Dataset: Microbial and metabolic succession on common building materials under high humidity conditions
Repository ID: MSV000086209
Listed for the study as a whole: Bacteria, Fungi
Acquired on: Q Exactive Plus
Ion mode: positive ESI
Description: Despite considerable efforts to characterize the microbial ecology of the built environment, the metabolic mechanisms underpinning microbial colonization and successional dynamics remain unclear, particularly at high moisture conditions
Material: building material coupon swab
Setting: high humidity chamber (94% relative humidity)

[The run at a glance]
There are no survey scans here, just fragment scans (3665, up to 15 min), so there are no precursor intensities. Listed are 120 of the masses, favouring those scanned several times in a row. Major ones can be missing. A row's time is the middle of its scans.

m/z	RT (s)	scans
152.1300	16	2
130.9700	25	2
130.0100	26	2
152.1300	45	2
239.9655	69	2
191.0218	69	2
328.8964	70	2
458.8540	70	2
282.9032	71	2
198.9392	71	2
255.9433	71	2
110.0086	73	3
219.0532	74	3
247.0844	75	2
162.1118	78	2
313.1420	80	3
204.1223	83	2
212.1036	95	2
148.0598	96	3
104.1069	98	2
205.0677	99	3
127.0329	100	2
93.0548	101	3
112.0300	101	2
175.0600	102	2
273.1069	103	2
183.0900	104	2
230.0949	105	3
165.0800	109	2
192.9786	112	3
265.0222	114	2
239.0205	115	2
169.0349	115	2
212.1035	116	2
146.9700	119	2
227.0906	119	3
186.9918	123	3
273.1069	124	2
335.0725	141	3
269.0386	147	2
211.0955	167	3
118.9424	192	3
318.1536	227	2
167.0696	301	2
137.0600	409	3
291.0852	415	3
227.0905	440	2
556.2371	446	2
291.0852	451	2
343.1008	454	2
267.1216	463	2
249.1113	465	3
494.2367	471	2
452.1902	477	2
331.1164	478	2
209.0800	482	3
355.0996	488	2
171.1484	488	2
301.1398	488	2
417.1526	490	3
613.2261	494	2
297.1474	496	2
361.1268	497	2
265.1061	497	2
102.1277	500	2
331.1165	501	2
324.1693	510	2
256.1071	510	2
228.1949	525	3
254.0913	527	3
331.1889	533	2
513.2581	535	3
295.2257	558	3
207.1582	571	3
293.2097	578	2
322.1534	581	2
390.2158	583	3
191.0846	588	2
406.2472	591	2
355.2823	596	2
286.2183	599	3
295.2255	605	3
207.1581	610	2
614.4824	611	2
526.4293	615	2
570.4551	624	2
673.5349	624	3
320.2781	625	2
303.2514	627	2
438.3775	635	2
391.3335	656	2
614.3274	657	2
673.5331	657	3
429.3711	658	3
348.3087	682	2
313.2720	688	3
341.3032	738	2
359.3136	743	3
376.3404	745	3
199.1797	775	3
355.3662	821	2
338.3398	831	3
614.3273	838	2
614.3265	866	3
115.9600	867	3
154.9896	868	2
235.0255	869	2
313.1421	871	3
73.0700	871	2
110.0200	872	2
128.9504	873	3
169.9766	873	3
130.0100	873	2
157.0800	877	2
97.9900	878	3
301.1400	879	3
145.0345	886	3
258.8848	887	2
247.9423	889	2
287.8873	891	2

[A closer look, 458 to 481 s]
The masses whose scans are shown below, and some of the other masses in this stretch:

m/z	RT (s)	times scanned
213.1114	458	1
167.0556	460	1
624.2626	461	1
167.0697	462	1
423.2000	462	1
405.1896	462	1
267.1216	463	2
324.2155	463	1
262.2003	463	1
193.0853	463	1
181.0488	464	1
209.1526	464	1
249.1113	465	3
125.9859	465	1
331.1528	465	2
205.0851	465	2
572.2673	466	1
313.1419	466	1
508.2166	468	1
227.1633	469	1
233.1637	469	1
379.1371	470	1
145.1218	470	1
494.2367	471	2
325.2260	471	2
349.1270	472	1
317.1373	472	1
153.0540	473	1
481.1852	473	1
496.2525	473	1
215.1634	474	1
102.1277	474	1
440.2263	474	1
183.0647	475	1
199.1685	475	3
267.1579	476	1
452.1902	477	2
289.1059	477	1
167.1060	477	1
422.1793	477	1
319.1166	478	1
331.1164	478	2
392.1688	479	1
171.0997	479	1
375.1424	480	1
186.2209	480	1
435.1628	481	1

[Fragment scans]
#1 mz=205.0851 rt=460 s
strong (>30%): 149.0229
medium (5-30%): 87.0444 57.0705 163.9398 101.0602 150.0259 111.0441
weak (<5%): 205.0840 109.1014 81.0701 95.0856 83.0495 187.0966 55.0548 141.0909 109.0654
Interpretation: Tentatively Monobutyl phthalate, CCCCOC(=O)c1ccccc1C(=O)O (C12H14O4, [M+H-H2O]+). Estimated probability 0.64.
Chance of each structure for C12H14O4 [M+H-H2O]+:
  Monobutyl phthalate, CCCCOC(=O)c1ccccc1C(=O)O 0.64
  other 0.36

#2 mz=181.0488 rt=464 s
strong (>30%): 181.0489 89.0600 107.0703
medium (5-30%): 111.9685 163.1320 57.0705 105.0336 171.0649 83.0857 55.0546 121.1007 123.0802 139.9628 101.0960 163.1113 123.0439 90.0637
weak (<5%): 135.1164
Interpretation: Assigned product ions: 123.0439 C7H7O2+, 105.0336 C7H5O+. Ion formula probably C9H9O4+.

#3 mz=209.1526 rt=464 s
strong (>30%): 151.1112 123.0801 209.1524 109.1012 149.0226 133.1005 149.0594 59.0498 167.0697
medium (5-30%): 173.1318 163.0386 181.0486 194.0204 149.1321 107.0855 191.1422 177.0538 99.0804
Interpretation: Fragment formulas: 151.1112 C10H15O+, 123.0801 C8H11O+. Likely formula C13H20O2 ([M+H]+, ion C13H21O2+). Estimated probability 0.73.
Chance of each structure for C13H20O2 [M+H]+:
  CC(=O)C=CC12OC1(C)CCCC2(C)C 0.21
  3,5,5-trimethyl-4-(3-oxobutyl)cyclohex-2-en-1-one, CC(=O)CCC1C(C)=CC(=O)CC1(C)C 0.09
  other 0.70

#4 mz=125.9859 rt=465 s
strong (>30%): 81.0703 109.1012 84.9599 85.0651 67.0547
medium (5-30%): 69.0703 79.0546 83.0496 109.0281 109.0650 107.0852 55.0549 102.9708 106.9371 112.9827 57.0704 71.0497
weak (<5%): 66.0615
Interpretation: Reads as calcium adduct ion (CaC3H4NO2+). This scan alone may not settle the call. Estimated probability 0.76.

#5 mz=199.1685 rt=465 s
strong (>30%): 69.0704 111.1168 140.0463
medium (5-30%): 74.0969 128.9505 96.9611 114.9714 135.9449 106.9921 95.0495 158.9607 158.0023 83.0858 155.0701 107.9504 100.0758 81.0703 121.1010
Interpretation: Ion formula probably C12H23O2+. This scan alone may not settle the call. Estimated probability 0.89.

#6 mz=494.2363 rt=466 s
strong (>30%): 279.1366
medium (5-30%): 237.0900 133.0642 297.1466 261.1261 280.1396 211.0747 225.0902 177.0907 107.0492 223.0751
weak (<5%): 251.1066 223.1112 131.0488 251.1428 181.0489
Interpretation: Peaks explained: 237.0900 C16H13O2+, 133.0642 C9H9O+. Composition C25H36NO9+; not identified further. Some main peaks are unassigned, so the spectrum may be mixed.

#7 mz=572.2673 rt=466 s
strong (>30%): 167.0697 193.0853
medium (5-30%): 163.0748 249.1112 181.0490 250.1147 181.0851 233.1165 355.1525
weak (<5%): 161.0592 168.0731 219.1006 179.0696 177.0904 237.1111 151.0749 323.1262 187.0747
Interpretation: Tentatively Ssioriside, COc1cc(CC(CO)C(COC2OCC(O)C(O)C2O)Cc2cc(OC)c(O)c(OC)c2)cc(OC)c1O or a related isomer (C27H38O12, [M+NH4]+). Estimated probability 0.68.

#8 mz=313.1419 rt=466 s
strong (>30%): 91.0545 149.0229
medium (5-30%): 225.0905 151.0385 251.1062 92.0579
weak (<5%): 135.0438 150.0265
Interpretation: Fragment formulas: 225.0905 C15H13O2+, 151.0385 C8H7O3+, 149.0229 C8H5O3+, 91.0545 C7H7+. Composition C19H21O4+; not identified further. Estimated probability 1.00. Class: Benzene and substituted derivatives.

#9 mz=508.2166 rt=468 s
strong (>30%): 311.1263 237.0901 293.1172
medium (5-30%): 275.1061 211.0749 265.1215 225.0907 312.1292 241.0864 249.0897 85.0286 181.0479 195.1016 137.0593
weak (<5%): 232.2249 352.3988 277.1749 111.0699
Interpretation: Fragment formulas: 311.1263 C19H19O4+, 275.1061 C19H15O2+, 265.1215 C18H17O2+, 237.0901 C16H13O2+, 225.0907 C15H13O2+, 211.0749 C14H11O2+. Likely formula C25H30O10 ([M+NH4]+, ion C25H34NO10+). Estimated probability 0.97. Class: Diarylheptanoids.

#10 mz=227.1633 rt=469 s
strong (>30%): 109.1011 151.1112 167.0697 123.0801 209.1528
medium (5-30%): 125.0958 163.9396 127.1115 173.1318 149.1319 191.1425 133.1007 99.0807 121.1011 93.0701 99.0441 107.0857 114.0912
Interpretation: Fragment formulas: 209.1528 C13H21O2+, 151.1112 C10H15O+, 127.1115 C8H15O+, 125.0958 C8H13O+, 123.0801 C8H11O+, 109.1011 C8H13+. Likely formula C13H22O3 ([M+H]+, ion C13H23O3+). Estimated probability 0.93.

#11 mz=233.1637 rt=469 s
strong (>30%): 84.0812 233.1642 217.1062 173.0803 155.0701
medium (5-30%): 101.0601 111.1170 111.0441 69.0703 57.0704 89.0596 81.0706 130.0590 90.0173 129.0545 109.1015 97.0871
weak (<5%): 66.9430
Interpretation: Fragments: 111.1170 C8H15+, 84.0812 C5H10N+. Ion formula probably C14H21N2O+.

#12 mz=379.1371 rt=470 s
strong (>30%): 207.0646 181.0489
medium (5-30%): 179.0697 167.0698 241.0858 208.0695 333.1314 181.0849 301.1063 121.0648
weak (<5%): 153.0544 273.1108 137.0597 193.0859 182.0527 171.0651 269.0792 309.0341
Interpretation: Peaks explained: 333.1314 C18H21O6+, 241.0858 C15H13O3+, 207.0646 C11H11O4+, 181.0489 C9H9O4+, 179.0697 C10H11O3+, 167.0698 C9H11O3+. Likely formula C19H22O8 ([M+H]+, ion C19H23O8+). Estimated probability 0.95.
Chance of each structure for C19H22O8 [M+H]+:
  COc1cc(C(=O)C(CO)c2cc(OC)c(O)c(OC)c2)cc(OC)c1O 0.19
  COc1cc(C(=O)C(CO)Oc2c(OC)cccc2OC)cc(OC)c1O 0.07
  other 0.74

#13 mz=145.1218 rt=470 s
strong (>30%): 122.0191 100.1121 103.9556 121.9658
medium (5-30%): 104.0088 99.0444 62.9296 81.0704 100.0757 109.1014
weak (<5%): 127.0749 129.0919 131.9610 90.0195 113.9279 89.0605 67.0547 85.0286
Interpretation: Peaks explained: 109.1014 C8H13+, 81.0704 C6H9+. Likely formula C8H16O2 ([M+H]+, ion C8H17O2+). Some main peaks are unassigned, so the spectrum may be mixed.

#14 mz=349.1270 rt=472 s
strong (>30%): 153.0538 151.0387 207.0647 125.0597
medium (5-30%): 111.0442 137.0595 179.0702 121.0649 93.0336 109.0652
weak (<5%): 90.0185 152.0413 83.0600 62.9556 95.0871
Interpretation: Likely formula C18H20O7 ([M+H]+, ion C18H21O7+). Estimated probability 0.79.
Chance of each structure for C18H20O7 [M+H]+:
  COc1cc(C(O)C(CO)Oc2ccc(C=O)cc2OC)ccc1O 0.15
  COc1cc(C2Oc3cc(CO)cc(OC)c3OC2CO)ccc1O 0.05
  other 0.80

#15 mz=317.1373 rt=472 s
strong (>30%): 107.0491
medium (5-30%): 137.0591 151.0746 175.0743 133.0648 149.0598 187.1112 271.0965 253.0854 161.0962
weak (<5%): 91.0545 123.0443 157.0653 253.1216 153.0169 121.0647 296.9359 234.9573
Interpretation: Fragments: 151.0746 C9H11O2+, 137.0591 C8H9O2+, 133.0648 C9H9O+, 107.0491 C7H7O+. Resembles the [M+H]+ spectrum of 3-(4-hydroxy-3-methoxyphenyl)propyl 3-(4-hydroxyphenyl)propanoate (COc1cc(CCCOC(=O)CCc2ccc(O)cc2)ccc1O, m/z 331.1540); the precursor differs by -CH2. Formula C18H20O5, [M+H]+. The formula is firmer than the structure.

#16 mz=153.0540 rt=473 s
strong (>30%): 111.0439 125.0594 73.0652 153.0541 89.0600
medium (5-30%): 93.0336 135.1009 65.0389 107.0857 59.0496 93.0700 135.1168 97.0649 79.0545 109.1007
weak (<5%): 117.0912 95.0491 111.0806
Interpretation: Assigned ions: 125.0594 C7H9O2+, 111.0439 C6H7O2+, 93.0336 C6H5O+. Composition C8H9O3+; not identified further. Estimated probability 1.00.

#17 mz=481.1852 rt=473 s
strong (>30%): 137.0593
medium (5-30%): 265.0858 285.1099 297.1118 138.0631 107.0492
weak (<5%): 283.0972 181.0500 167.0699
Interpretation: Fragments: 265.0858 C17H13O3+, 137.0593 C8H9O2+. Ion formula probably C27H29O8+. Estimated probability 0.86.

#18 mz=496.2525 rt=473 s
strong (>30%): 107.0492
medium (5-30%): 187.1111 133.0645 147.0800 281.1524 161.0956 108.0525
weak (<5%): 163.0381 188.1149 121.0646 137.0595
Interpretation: Assigned ions: 187.1111 C13H15O+, 133.0645 C9H9O+, 107.0492 C7H7O+. Tentatively OCC1OC(OC(CCc2ccc(O)cc2)CC(O)CCc2ccc(O)cc2)C(O)C(O)C1O or a related isomer (C25H34O9, [M+NH4]+). Estimated probability 0.52.

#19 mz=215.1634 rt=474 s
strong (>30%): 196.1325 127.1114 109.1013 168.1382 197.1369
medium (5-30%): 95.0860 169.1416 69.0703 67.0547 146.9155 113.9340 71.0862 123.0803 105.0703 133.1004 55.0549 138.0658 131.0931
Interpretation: Fragments: 127.1114 C8H15O+, 109.1013 C8H13+. Likely formula C12H22O3 ([M+H]+, ion C12H23O3+).

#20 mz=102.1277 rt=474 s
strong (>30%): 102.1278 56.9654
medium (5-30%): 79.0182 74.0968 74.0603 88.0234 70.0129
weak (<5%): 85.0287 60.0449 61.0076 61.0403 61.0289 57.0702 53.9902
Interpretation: Ion formula probably C6H16N+. This scan alone may not settle the call.

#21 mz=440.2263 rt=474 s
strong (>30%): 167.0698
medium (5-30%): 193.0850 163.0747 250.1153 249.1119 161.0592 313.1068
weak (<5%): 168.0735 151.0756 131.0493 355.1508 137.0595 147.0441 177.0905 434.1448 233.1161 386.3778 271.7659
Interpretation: Fragment formulas: 193.0850 C11H13O3+, 167.0698 C9H11O3+. Likely formula C22H30O8 ([M+NH4]+, ion C22H34NO8+). Estimated probability 0.97.
Chance of each structure for C22H30O8 [M+NH4]+:
  5,5'-Dimethoxysecoisolariciresinol, COc1cc(CC(CO)C(CO)Cc2cc(OC)c(O)c(OC)c2)cc(OC)c1O 0.34
  COc1cc(CC(O)C(O)CC(O)CCc2cc(OC)c(O)c(OC)c2)ccc1O 0.05
  other 0.61

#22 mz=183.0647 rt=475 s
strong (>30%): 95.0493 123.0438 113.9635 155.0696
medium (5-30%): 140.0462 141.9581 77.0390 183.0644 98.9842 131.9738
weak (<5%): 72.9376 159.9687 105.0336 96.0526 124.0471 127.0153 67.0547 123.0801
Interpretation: Fragments: 155.0696 C8H11O3+, 123.0438 C7H7O2+, 95.0493 C6H7O+, 77.0390 C6H5+. Likely formula C9H10O4 ([M+H]+, ion C9H11O4+). Estimated probability 0.99. Class: Phenols.
Chance of each structure for C9H10O4 [M+H]+:
  Syringaldehyde, COc1cc(C=O)cc(OC)c1O 0.38
  other 0.62

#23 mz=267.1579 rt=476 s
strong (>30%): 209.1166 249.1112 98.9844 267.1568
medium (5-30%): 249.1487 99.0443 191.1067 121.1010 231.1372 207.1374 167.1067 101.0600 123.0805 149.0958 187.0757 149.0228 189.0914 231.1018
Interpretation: Composition C15H23O4+; not identified further. Estimated probability 0.98.

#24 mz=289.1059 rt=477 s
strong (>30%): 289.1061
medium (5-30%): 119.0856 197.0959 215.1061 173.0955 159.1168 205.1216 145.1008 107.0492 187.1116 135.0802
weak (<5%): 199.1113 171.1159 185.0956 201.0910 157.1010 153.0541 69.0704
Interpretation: Ion formula probably C16H17O5+. This scan alone may not settle the call. Estimated probability 0.77.

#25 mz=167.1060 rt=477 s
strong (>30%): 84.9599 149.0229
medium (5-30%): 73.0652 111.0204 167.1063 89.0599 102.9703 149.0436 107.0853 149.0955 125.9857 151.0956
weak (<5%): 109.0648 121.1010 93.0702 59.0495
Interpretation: Assigned product ions: 107.0853 C8H11+, 73.0652 C4H9O+. Likely formula C10H14O2 ([M+H]+, ion C10H15O2+). Some main peaks are unassigned, so the spectrum may be mixed.

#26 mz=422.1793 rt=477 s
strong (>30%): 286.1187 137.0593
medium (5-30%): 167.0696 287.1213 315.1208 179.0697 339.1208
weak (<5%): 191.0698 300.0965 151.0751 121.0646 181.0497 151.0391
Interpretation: Fragment formulas: 315.1208 C18H19O5+, 167.0696 C9H11O3+, 137.0593 C8H9O2+. Likely formula C21H24O8 ([M+NH4]+, ion C21H28NO8+). Estimated probability 0.95.

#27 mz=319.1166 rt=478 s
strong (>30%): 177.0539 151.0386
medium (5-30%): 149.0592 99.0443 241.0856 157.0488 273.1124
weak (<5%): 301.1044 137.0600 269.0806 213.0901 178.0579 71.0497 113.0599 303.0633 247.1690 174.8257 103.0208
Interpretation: Assigned product ions: 177.0539 C10H9O3+, 151.0386 C8H7O3+, 149.0592 C9H9O2+, 99.0443 C5H7O2+. Likely formula C17H18O6 ([M+H]+, ion C17H19O6+). Estimated probability 0.97.
Chance of each structure for C17H18O6 [M+H]+:
  COc1cc(C(=O)C(CO)c2ccc(O)c(OC)c2)ccc1O 0.41
  Erone, COc1cc(C(=O)C(CO)Oc2ccccc2OC)ccc1O 0.18
  COc1ccc(C(=O)C(O)Cc2ccc(O)c(OC)c2)c(O)c1 0.07
  COc1ccc(O)c(C(=O)C(CO)c2ccc(OC)c(O)c2)c1 0.04
  other 0.30

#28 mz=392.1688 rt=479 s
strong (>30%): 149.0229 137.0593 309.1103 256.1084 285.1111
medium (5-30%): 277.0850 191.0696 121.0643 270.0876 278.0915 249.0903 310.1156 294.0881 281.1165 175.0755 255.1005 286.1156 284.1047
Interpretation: Fragment formulas: 309.1103 C19H17O4+, 285.1111 C17H17O4+, 149.0229 C8H5O3+, 137.0593 C8H9O2+. Likely formula C20H22O7 ([M+NH4]+, ion C20H26NO7+). Estimated probability 0.94.

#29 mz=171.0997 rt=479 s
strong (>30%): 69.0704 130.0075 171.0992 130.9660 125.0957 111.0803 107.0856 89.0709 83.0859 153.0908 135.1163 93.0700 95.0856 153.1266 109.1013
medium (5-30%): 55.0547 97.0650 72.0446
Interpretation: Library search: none. No formula scored well. Losses from the precursor: CH2O2 to 125.0957. Fragments with one fitting formula: 97.0650 C6H9O+.

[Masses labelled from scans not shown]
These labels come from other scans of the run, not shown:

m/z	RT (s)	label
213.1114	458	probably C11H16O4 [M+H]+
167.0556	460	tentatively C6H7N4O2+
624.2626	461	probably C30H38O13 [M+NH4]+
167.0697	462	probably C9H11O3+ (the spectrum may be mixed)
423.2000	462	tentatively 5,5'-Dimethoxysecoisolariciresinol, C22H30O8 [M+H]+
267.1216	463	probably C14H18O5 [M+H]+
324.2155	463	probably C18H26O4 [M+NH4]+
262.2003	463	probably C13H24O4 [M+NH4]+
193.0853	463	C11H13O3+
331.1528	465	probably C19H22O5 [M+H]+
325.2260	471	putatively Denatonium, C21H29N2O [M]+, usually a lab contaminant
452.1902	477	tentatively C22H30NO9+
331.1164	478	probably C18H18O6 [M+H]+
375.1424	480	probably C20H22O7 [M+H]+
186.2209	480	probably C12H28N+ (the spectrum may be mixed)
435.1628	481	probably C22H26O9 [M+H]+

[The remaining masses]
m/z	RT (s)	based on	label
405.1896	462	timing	probably [M+H-H2O]+ of the molecule that gives 423.2000 (tentatively 5,5'-Dimethoxysecoisolariciresinol)
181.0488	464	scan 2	tentatively C9H9O4+
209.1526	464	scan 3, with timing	probably [M+H-H2O]+ of the molecule that gives 227.1633 (C13H22O3)
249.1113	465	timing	probably [M+H-H2O]+ of the molecule that gives 267.1216 (C14H18O5)
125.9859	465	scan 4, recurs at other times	probably a calcium adduct ion (perhaps background, or a peak's tail)
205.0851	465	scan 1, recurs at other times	tentatively Monobutyl phthalate, C12H14O4 [M+H-H2O]+, usually a lab contaminant (perhaps background, or a peak's tail)
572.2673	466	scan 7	tentatively Ssioriside or an isomer, C27H38O12 [M+NH4]+
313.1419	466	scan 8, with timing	probably [M+H-H2O]+ of the molecule that gives 331.1528 (C19H22O5)
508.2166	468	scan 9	probably C25H30O10 [M+NH4]+
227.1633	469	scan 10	probably C13H22O3 [M+H]+
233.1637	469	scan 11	tentatively C14H21N2O+
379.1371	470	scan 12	probably C19H22O8 [M+H]+
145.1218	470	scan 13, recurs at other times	probably C8H16O2 [M+H]+ (the spectrum may be mixed) (perhaps background, or a peak's tail)
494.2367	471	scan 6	probably C25H36NO9+ (the spectrum may be mixed)
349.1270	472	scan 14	probably C18H20O7 [M+H]+
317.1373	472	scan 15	probably C18H20O5 [M+H]+
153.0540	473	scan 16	C8H9O3+
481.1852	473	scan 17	tentatively C27H29O8+
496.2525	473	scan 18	tentatively OCC1OC(OC(CCc2ccc(O)cc2)CC(O)CCc2ccc(O)cc2)C(O)C(O)C1O or an isomer, C25H34O9 [M+NH4]+
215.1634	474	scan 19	probably C12H22O3 [M+H]+
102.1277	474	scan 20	tentatively C6H16N+
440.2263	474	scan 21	probably C22H30O8 [M+NH4]+
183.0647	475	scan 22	probably C9H10O4 [M+H]+
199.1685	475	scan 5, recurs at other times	tentatively C12H23O2+ (perhaps background, or a peak's tail)
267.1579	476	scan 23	C15H23O4+
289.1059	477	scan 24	tentatively C16H17O5+
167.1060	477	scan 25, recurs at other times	probably C10H14O2 [M+H]+ (the spectrum may be mixed) (perhaps background, or a peak's tail)
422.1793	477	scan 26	probably C21H24O8 [M+NH4]+
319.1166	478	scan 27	probably C17H18O6 [M+H]+
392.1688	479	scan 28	probably C20H22O7 [M+NH4]+
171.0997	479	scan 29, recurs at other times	unknown (perhaps background, or a peak's tail)

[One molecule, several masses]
- At 462 s, 2 masses probably come from one molecule, tentatively 5,5'-Dimethoxysecoisolariciresinol (C22H30O8): 423.2000 [M+H]+ and 405.1896 [M+H-H2O]+.
- At 463 s, 2 masses probably come from one molecule, C14H18O5: 267.1216 [M+H]+ and 249.1113 [M+H-H2O]+.
- At 465 s, 2 masses probably come from one molecule, C19H22O5: 331.1528 [M+H]+ and 313.1419 [M+H-H2O]+.
- At 469 s, 2 masses probably come from one molecule, C13H22O3: 227.1633 [M+H]+ and 209.1526 [M+H-H2O]+.